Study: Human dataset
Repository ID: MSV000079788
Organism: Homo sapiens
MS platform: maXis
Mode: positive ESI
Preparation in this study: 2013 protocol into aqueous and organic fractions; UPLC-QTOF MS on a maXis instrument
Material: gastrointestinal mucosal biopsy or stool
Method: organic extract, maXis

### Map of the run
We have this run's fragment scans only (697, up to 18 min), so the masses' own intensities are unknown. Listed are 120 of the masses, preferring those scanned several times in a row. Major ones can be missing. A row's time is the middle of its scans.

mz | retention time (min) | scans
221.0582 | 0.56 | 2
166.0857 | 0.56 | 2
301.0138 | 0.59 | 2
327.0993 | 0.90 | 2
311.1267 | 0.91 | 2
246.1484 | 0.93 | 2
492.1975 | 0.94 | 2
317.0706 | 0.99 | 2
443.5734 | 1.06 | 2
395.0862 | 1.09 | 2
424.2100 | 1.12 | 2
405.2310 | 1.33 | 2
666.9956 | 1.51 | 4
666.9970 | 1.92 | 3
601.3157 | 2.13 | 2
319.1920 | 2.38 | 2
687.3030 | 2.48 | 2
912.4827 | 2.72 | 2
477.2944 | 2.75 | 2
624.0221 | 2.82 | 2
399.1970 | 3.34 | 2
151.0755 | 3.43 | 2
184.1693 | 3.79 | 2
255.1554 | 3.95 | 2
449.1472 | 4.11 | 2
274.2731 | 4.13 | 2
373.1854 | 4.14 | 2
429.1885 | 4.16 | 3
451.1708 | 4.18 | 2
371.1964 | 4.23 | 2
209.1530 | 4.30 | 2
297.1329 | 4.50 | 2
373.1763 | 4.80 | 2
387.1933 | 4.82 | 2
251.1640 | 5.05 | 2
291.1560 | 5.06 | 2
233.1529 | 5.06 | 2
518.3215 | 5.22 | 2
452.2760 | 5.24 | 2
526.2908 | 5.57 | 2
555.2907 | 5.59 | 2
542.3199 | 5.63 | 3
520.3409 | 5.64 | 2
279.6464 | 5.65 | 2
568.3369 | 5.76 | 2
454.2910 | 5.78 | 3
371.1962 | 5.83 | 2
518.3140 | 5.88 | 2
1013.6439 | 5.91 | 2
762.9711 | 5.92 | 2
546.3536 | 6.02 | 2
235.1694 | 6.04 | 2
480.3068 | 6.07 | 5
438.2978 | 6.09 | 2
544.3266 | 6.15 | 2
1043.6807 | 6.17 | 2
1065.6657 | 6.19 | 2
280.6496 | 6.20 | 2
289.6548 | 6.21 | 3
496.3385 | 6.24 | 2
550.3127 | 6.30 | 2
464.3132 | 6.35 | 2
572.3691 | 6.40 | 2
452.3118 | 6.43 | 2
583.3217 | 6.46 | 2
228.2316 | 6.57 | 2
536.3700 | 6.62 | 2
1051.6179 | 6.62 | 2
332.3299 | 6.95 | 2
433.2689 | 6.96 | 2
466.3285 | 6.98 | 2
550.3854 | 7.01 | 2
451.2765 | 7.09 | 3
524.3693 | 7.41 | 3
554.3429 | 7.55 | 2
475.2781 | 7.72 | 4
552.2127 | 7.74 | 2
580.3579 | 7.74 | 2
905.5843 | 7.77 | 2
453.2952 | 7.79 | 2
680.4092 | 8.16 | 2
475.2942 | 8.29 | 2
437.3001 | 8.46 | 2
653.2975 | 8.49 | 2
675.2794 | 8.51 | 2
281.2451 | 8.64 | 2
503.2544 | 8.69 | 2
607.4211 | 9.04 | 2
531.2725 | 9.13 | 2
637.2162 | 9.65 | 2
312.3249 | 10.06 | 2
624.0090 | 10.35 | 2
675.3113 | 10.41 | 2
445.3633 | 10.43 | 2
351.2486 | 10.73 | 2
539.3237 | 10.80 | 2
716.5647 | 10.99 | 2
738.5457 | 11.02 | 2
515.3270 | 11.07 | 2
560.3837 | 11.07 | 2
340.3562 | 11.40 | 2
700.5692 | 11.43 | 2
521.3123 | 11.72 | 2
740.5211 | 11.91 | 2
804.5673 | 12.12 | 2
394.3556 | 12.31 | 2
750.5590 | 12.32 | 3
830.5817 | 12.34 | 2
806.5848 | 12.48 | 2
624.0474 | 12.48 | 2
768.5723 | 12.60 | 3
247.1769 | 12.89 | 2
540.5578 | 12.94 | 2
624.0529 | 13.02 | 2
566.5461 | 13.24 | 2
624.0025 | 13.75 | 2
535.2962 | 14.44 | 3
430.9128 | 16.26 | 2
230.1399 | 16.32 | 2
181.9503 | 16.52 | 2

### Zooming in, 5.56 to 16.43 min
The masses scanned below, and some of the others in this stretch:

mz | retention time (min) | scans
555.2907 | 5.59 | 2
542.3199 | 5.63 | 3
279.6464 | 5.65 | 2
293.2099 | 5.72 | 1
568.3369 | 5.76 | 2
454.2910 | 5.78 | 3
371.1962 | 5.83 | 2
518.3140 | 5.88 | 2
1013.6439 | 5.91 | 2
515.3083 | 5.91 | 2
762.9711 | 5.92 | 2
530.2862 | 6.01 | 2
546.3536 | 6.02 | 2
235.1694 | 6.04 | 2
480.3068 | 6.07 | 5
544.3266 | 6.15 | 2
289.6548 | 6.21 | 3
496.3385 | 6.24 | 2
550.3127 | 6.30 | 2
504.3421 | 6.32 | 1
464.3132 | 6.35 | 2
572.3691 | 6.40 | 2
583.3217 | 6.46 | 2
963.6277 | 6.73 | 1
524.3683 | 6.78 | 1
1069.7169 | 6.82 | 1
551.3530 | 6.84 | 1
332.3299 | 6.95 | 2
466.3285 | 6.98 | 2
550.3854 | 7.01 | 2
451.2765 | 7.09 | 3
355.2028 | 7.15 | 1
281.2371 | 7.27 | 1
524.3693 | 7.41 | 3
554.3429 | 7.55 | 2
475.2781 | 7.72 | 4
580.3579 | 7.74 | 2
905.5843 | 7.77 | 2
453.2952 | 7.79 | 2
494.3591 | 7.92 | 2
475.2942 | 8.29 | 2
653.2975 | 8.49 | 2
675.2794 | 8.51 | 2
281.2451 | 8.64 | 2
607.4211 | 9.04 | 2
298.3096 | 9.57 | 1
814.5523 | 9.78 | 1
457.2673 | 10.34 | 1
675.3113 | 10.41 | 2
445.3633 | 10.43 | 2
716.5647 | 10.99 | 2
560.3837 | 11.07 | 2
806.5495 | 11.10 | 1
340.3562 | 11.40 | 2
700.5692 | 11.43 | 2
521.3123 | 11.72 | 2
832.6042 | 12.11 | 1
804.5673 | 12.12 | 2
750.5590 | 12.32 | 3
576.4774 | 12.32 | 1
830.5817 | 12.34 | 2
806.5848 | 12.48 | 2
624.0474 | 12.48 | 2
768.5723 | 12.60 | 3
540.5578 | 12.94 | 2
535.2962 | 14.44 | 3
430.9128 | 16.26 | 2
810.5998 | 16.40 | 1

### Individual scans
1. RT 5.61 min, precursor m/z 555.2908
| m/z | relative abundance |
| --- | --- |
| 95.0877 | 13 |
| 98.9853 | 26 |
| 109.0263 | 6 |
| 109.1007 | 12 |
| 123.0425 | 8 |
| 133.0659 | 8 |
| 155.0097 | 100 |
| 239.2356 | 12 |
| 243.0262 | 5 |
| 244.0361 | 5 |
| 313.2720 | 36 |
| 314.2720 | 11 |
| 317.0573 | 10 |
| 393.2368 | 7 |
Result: Tentatively the lipid LPI 16:0 (C25H49O12P, [M+H-H2O]+). Confidence 0.59.
Fragment ions: 393.2368 C19H38O6P+ | 313.2720 C19H37O3+ | 239.2356 C16H31O+ | 155.0097 C3H8O5P+ | 133.0659 C9H9O+ | 123.0425 C7H7O2+ | 109.1007 C8H13+ | 98.9853 H4O4P+

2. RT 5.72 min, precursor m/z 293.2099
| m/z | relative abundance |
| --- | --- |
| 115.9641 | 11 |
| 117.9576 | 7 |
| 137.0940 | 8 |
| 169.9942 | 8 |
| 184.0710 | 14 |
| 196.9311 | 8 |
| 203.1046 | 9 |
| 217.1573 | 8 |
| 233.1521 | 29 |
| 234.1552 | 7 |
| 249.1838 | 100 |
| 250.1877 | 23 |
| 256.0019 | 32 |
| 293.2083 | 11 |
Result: Tentative composition C18H29O3+. This scan alone may not settle the call. Confidence 0.78.
Fragment ions: 293.2083 C18H29O3+ (precursor) | 249.1838 C16H25O2+ loss of C2H4O | 233.1521 C15H21O2+ loss of C3H8O | 217.1573 C15H21O+ loss of C3H8O2

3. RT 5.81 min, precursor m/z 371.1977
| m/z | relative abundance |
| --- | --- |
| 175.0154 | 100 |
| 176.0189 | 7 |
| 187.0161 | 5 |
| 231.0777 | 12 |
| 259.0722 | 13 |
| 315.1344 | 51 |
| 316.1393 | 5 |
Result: Likely formula C19H31O5P ([M+H]+, ion C19H32O5P+). Confidence 0.75.
Fragment ions: 315.1344 C15H24O5P+ loss of C4H8 | 259.0722 C11H16O5P+ | 231.0777 C10H16O4P+ | 175.0154 C6H8O4P+
Chance of each structure for C19H31O5P [M+H]+: CC1(CO)COP(=O)(Oc2ccc(C(C)(C)C)cc2C(C)(C)C)OC1 (in silico) (0.15) | none of these (0.85)

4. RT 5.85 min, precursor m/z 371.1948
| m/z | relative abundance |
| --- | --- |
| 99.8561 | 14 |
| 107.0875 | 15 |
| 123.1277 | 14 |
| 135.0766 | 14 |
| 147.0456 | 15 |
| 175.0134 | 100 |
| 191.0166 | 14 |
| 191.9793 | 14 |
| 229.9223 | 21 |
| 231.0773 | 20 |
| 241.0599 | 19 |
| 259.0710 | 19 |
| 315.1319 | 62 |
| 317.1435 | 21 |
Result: Tentative composition C19H32O5P+. This scan alone may not settle the call. Much of the strong signal is not assigned to this ion.

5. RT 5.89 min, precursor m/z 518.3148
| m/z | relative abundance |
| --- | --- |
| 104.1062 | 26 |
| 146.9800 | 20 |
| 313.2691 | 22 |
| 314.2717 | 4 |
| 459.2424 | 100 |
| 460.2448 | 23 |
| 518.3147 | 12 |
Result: Tentative composition C24H50NNaO7P+. This scan alone may not settle the call.

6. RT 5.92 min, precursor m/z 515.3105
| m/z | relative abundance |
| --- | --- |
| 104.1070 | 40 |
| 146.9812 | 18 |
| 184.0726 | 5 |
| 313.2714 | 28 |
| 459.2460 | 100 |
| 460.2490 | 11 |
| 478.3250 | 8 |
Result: Losses from the precursor: C4H8 to 459.2460. Small ions: 104.1070 C5H14NO+.

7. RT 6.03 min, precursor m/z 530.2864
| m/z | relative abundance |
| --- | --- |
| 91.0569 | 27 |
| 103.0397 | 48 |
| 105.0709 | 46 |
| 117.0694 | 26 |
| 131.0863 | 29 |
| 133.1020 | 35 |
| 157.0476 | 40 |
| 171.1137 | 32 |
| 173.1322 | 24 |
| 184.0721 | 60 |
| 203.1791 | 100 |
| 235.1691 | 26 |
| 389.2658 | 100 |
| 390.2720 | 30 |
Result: Tentative composition C26H45NO8P+. Confidence 0.56.
Fragment ions: 389.2658 C24H37O4+ | 235.1691 C15H23O2+ | 203.1791 C15H23+ | 184.0721 C5H15NO4P+ | 173.1322 C13H17+ | 133.1020 C10H13+ | 131.0863 C10H11+ | 117.0694 C9H9+ | 105.0709 C8H9+ | 103.0397 C4H7O3+

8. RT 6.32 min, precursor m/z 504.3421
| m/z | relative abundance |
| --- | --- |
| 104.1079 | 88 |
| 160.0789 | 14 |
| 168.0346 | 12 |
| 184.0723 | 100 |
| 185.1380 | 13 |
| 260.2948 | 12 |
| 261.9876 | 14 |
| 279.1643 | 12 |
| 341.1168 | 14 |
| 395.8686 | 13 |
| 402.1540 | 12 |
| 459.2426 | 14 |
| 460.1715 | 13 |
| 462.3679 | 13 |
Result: Tentative composition C26H51NO6P+. This ion alone may not settle the call.

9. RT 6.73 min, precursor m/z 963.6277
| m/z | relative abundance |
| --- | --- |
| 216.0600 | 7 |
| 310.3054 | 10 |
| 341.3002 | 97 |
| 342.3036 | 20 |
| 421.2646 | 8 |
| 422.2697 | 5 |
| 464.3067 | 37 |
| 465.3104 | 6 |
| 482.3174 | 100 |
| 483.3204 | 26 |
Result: Composition C46H97N2O14P2+; not identified further.

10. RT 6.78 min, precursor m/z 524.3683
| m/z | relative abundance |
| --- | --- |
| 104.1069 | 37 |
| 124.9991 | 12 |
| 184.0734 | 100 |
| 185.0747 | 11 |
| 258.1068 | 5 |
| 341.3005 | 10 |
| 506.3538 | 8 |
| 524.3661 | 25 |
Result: Fragments are those of a lysophosphatidylcholine. Mass fits LPC 18:0, C26H54NO7P, as [M+H]+.
Fragment ions: 524.3661 C26H55NO7P+ (precursor) | 184.0734 C5H15NO4P+ | 124.9991 C2H6O4P+ | 104.1069 C5H14NO+

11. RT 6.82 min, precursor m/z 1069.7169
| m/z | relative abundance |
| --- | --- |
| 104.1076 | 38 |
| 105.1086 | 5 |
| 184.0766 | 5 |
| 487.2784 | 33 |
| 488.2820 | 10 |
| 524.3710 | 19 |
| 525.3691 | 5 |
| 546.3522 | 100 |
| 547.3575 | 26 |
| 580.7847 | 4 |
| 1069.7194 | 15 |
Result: Comes out with scan 10, and the two masses fit one molecule, C26H54NO7P, as [M+H]+ there and [2M+Na]+ here. So this ion is probably C52H108N2NaO14P2+.

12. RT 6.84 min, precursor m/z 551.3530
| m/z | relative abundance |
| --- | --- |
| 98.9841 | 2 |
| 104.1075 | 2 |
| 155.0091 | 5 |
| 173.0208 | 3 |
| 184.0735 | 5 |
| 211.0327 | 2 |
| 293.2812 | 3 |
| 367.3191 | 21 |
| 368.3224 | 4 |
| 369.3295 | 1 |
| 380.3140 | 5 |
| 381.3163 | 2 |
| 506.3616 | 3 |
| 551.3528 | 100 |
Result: Tentative composition C29H52NaO8+. This ion alone may not settle the call. Confidence 0.73.

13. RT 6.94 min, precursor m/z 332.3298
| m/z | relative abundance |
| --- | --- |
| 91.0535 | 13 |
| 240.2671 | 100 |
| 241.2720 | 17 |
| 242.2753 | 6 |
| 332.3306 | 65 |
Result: [M]+ of C23H42N; a weak lead is Benzyl-dimethyl-tetradecylammonium, CCCCCCCCCCCCCC[N+](C)(C)Cc1ccccc1 or something close to it. Confidence 0.53. Class: Benzene and substituted derivatives. This scan alone may not settle the call.
Fragment ions: 332.3306 C23H42N+ (precursor) | 240.2671 C16H34N+ loss of C7H8 | 91.0535 C7H7+

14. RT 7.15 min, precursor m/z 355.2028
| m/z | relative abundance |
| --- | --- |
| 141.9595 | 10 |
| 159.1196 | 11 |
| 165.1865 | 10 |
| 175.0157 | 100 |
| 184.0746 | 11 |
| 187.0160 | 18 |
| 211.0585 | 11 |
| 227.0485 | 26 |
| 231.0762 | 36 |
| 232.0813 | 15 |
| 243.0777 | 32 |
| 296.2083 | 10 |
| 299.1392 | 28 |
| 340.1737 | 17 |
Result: Losses from the precursor: C4H8 to 299.1392.

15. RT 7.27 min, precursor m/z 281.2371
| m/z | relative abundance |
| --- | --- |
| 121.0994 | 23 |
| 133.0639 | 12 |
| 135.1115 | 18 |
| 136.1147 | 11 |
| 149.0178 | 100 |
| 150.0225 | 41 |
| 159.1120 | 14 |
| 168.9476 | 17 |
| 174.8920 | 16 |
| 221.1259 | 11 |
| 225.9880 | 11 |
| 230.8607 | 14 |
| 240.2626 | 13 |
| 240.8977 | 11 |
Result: Unknown.

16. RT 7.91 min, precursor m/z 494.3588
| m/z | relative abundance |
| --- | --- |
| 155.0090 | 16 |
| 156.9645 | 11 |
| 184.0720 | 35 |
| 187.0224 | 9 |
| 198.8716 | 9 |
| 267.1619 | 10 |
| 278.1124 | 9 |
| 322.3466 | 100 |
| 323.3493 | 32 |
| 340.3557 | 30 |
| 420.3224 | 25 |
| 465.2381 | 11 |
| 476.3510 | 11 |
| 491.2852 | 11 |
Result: Tentatively the lipid LPE O-20:1 (C25H52NO6P, [M+H]+). Confidence 0.56.
Fragment ions: 476.3510 C25H51NO5P+ loss of H2O | 420.3224 C22H47NO4P+ loss of C3H6O2 | 340.3557 C22H46NO+ | 322.3466 C22H44N+ | 184.0720 C5H15NO4P+ | 155.0090 C3H8O5P+

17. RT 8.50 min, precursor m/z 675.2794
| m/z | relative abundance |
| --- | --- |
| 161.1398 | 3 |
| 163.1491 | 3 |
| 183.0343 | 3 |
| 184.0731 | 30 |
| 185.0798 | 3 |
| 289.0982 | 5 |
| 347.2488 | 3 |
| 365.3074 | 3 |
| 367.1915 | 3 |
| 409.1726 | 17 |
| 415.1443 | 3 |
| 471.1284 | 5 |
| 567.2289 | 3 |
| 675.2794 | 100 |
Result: Small ions: 163.1491 C12H19+, 161.1398 C6H17N4O+.

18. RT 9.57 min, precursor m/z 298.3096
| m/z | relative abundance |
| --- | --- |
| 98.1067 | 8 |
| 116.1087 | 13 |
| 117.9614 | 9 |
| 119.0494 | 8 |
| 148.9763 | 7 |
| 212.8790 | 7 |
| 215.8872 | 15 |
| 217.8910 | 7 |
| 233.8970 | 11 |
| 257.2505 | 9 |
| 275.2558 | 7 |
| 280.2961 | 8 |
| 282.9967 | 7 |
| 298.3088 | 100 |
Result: Tentative composition C19H40NO+.

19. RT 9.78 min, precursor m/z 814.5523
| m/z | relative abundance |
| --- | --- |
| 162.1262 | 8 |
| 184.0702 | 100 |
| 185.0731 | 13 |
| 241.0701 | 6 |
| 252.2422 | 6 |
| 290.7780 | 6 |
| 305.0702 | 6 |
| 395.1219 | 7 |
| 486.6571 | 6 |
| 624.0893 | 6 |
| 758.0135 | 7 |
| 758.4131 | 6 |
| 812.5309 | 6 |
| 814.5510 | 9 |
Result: Tentative composition C44H81NO10P+.

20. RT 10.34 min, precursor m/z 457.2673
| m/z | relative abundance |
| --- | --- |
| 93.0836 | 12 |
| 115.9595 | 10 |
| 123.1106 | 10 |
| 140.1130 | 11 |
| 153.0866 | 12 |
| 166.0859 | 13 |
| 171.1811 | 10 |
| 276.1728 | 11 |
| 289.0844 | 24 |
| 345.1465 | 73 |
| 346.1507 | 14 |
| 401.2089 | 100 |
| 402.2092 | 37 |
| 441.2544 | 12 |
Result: Tentative composition C22H43NaO6P+. This ion alone may not settle the call. Confidence 0.55.
Fragment ions: 401.2089 C18H35NaO6P+ loss of C4H8 | 345.1465 C14H27NaO6P+

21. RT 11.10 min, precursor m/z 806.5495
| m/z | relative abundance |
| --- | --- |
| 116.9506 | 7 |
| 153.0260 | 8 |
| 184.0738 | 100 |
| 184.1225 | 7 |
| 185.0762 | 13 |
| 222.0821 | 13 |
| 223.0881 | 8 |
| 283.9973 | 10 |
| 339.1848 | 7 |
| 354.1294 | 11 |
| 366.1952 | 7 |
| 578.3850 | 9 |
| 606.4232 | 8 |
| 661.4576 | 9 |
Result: Tentative composition C42H81NO11P+. This scan alone may not settle the call. Confidence 0.65.
Fragment ions: 283.9973 C10H7NO7P+

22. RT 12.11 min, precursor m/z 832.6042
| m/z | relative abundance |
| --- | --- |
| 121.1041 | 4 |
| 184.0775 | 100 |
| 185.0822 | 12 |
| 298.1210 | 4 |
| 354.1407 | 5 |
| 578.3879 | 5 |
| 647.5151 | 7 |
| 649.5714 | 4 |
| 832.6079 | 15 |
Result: Tentative composition C45H87NO10P+.

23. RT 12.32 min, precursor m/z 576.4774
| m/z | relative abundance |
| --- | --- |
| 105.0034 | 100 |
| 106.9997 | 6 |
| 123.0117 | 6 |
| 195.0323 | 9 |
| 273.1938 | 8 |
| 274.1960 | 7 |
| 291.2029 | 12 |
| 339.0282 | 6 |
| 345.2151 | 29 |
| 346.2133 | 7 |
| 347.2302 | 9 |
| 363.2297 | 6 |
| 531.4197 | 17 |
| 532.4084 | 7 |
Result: Losses from the precursor: C2H7N to 531.4197.

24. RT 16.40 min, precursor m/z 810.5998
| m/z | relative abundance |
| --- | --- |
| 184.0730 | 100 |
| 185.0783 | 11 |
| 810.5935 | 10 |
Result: Likely the lipid PC 38:4 (C46H84NO8P, [M+H]+). Confidence 0.76.
Fragment ions: 810.5935 C46H85NO8P+ (precursor) | 184.0730 C5H15NO4P+

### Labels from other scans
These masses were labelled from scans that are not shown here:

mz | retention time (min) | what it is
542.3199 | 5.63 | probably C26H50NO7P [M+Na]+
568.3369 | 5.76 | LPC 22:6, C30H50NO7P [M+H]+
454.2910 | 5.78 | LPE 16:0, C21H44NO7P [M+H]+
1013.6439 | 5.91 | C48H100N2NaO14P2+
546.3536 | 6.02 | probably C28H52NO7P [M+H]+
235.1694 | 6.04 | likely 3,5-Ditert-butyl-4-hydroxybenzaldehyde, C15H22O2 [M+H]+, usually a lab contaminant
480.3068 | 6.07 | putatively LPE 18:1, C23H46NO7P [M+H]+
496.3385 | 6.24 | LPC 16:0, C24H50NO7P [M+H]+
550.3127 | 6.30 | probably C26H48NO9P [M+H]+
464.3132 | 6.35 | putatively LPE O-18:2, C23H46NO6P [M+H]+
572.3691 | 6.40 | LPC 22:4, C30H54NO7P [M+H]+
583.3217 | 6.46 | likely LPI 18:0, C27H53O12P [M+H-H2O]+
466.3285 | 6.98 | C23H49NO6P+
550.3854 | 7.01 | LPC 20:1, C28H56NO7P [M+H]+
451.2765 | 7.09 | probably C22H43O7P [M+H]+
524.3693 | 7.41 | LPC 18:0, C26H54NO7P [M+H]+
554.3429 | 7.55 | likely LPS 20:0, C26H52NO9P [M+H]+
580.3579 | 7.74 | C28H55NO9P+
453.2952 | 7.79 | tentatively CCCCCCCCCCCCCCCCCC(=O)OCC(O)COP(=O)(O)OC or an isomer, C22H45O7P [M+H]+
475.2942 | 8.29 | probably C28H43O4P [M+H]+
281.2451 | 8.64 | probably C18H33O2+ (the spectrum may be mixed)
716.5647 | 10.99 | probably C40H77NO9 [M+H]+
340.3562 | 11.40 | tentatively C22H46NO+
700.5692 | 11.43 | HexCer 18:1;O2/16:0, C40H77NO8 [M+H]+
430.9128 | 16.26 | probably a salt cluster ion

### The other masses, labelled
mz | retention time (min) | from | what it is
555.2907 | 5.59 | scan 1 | tentatively LPI 16:0, C25H49O12P [M+H-H2O]+
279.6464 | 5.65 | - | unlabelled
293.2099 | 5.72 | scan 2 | tentatively C18H29O3+
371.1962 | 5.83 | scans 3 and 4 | probably C19H31O5P [M+H]+
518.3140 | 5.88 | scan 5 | tentatively C24H50NNaO7P+
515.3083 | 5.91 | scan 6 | unlabelled
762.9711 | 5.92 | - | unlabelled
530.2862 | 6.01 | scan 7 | tentatively C26H45NO8P+
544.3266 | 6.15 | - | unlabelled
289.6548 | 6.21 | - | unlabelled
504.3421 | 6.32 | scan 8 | tentatively C26H51NO6P+
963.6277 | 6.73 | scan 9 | probably C46H97N2O14P2+
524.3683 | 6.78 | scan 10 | LPC 18:0, C26H54NO7P [M+H]+
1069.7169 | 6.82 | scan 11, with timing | probably [2M+Na]+ of the molecule that gives 524.3683 (LPC 18:0)
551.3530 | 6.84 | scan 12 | tentatively C29H52NaO8+
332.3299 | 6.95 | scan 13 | tentatively Benzyl-dimethyl-tetradecylammonium or an isomer, C23H42N [M]+, usually a lab contaminant
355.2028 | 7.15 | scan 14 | unlabelled
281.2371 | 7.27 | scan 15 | unlabelled
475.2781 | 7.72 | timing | probably [M+Na]+ of the molecule that gives 453.2952 (tentatively CCCCCCCCCCCCCCCCCC(=O)OCC(O)COP(=O)(O)OC or an isomer)
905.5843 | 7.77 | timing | probably [2M+H]+ of the molecule that gives 453.2952 (tentatively CCCCCCCCCCCCCCCCCC(=O)OCC(O)COP(=O)(O)OC or an isomer)
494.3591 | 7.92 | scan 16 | tentatively LPE O-20:1, C25H52NO6P [M+H]+
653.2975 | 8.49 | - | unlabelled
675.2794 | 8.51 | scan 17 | unlabelled
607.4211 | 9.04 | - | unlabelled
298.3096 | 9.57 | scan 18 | tentatively C19H40NO+
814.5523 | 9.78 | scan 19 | tentatively C44H81NO10P+
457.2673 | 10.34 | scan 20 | tentatively C22H43NaO6P+
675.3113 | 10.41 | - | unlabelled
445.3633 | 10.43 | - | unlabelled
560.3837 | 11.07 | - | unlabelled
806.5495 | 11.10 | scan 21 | tentatively C42H81NO11P+
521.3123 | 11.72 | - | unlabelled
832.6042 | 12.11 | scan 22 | tentatively C45H87NO10P+
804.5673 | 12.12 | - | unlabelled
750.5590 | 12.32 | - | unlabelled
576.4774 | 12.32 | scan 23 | unlabelled
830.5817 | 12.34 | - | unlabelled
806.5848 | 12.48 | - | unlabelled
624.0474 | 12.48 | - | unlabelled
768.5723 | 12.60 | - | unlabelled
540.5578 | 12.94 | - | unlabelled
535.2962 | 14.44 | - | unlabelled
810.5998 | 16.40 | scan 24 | likely PC 38:4, C46H84NO8P [M+H]+

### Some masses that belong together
- At 6.78 min, 2 masses probably come from one molecule, LPC 18:0 (C26H54NO7P): 524.3683 [M+H]+ and 1069.7169 [2M+Na]+.
- At 7.79 min, 3 masses probably come from one molecule, tentatively CCCCCCCCCCCCCCCCCC(=O)OCC(O)COP(=O)(O)OC or an isomer (C22H45O7P): 453.2952 [M+H]+, 475.2781 [M+Na]+ and 905.5843 [2M+H]+.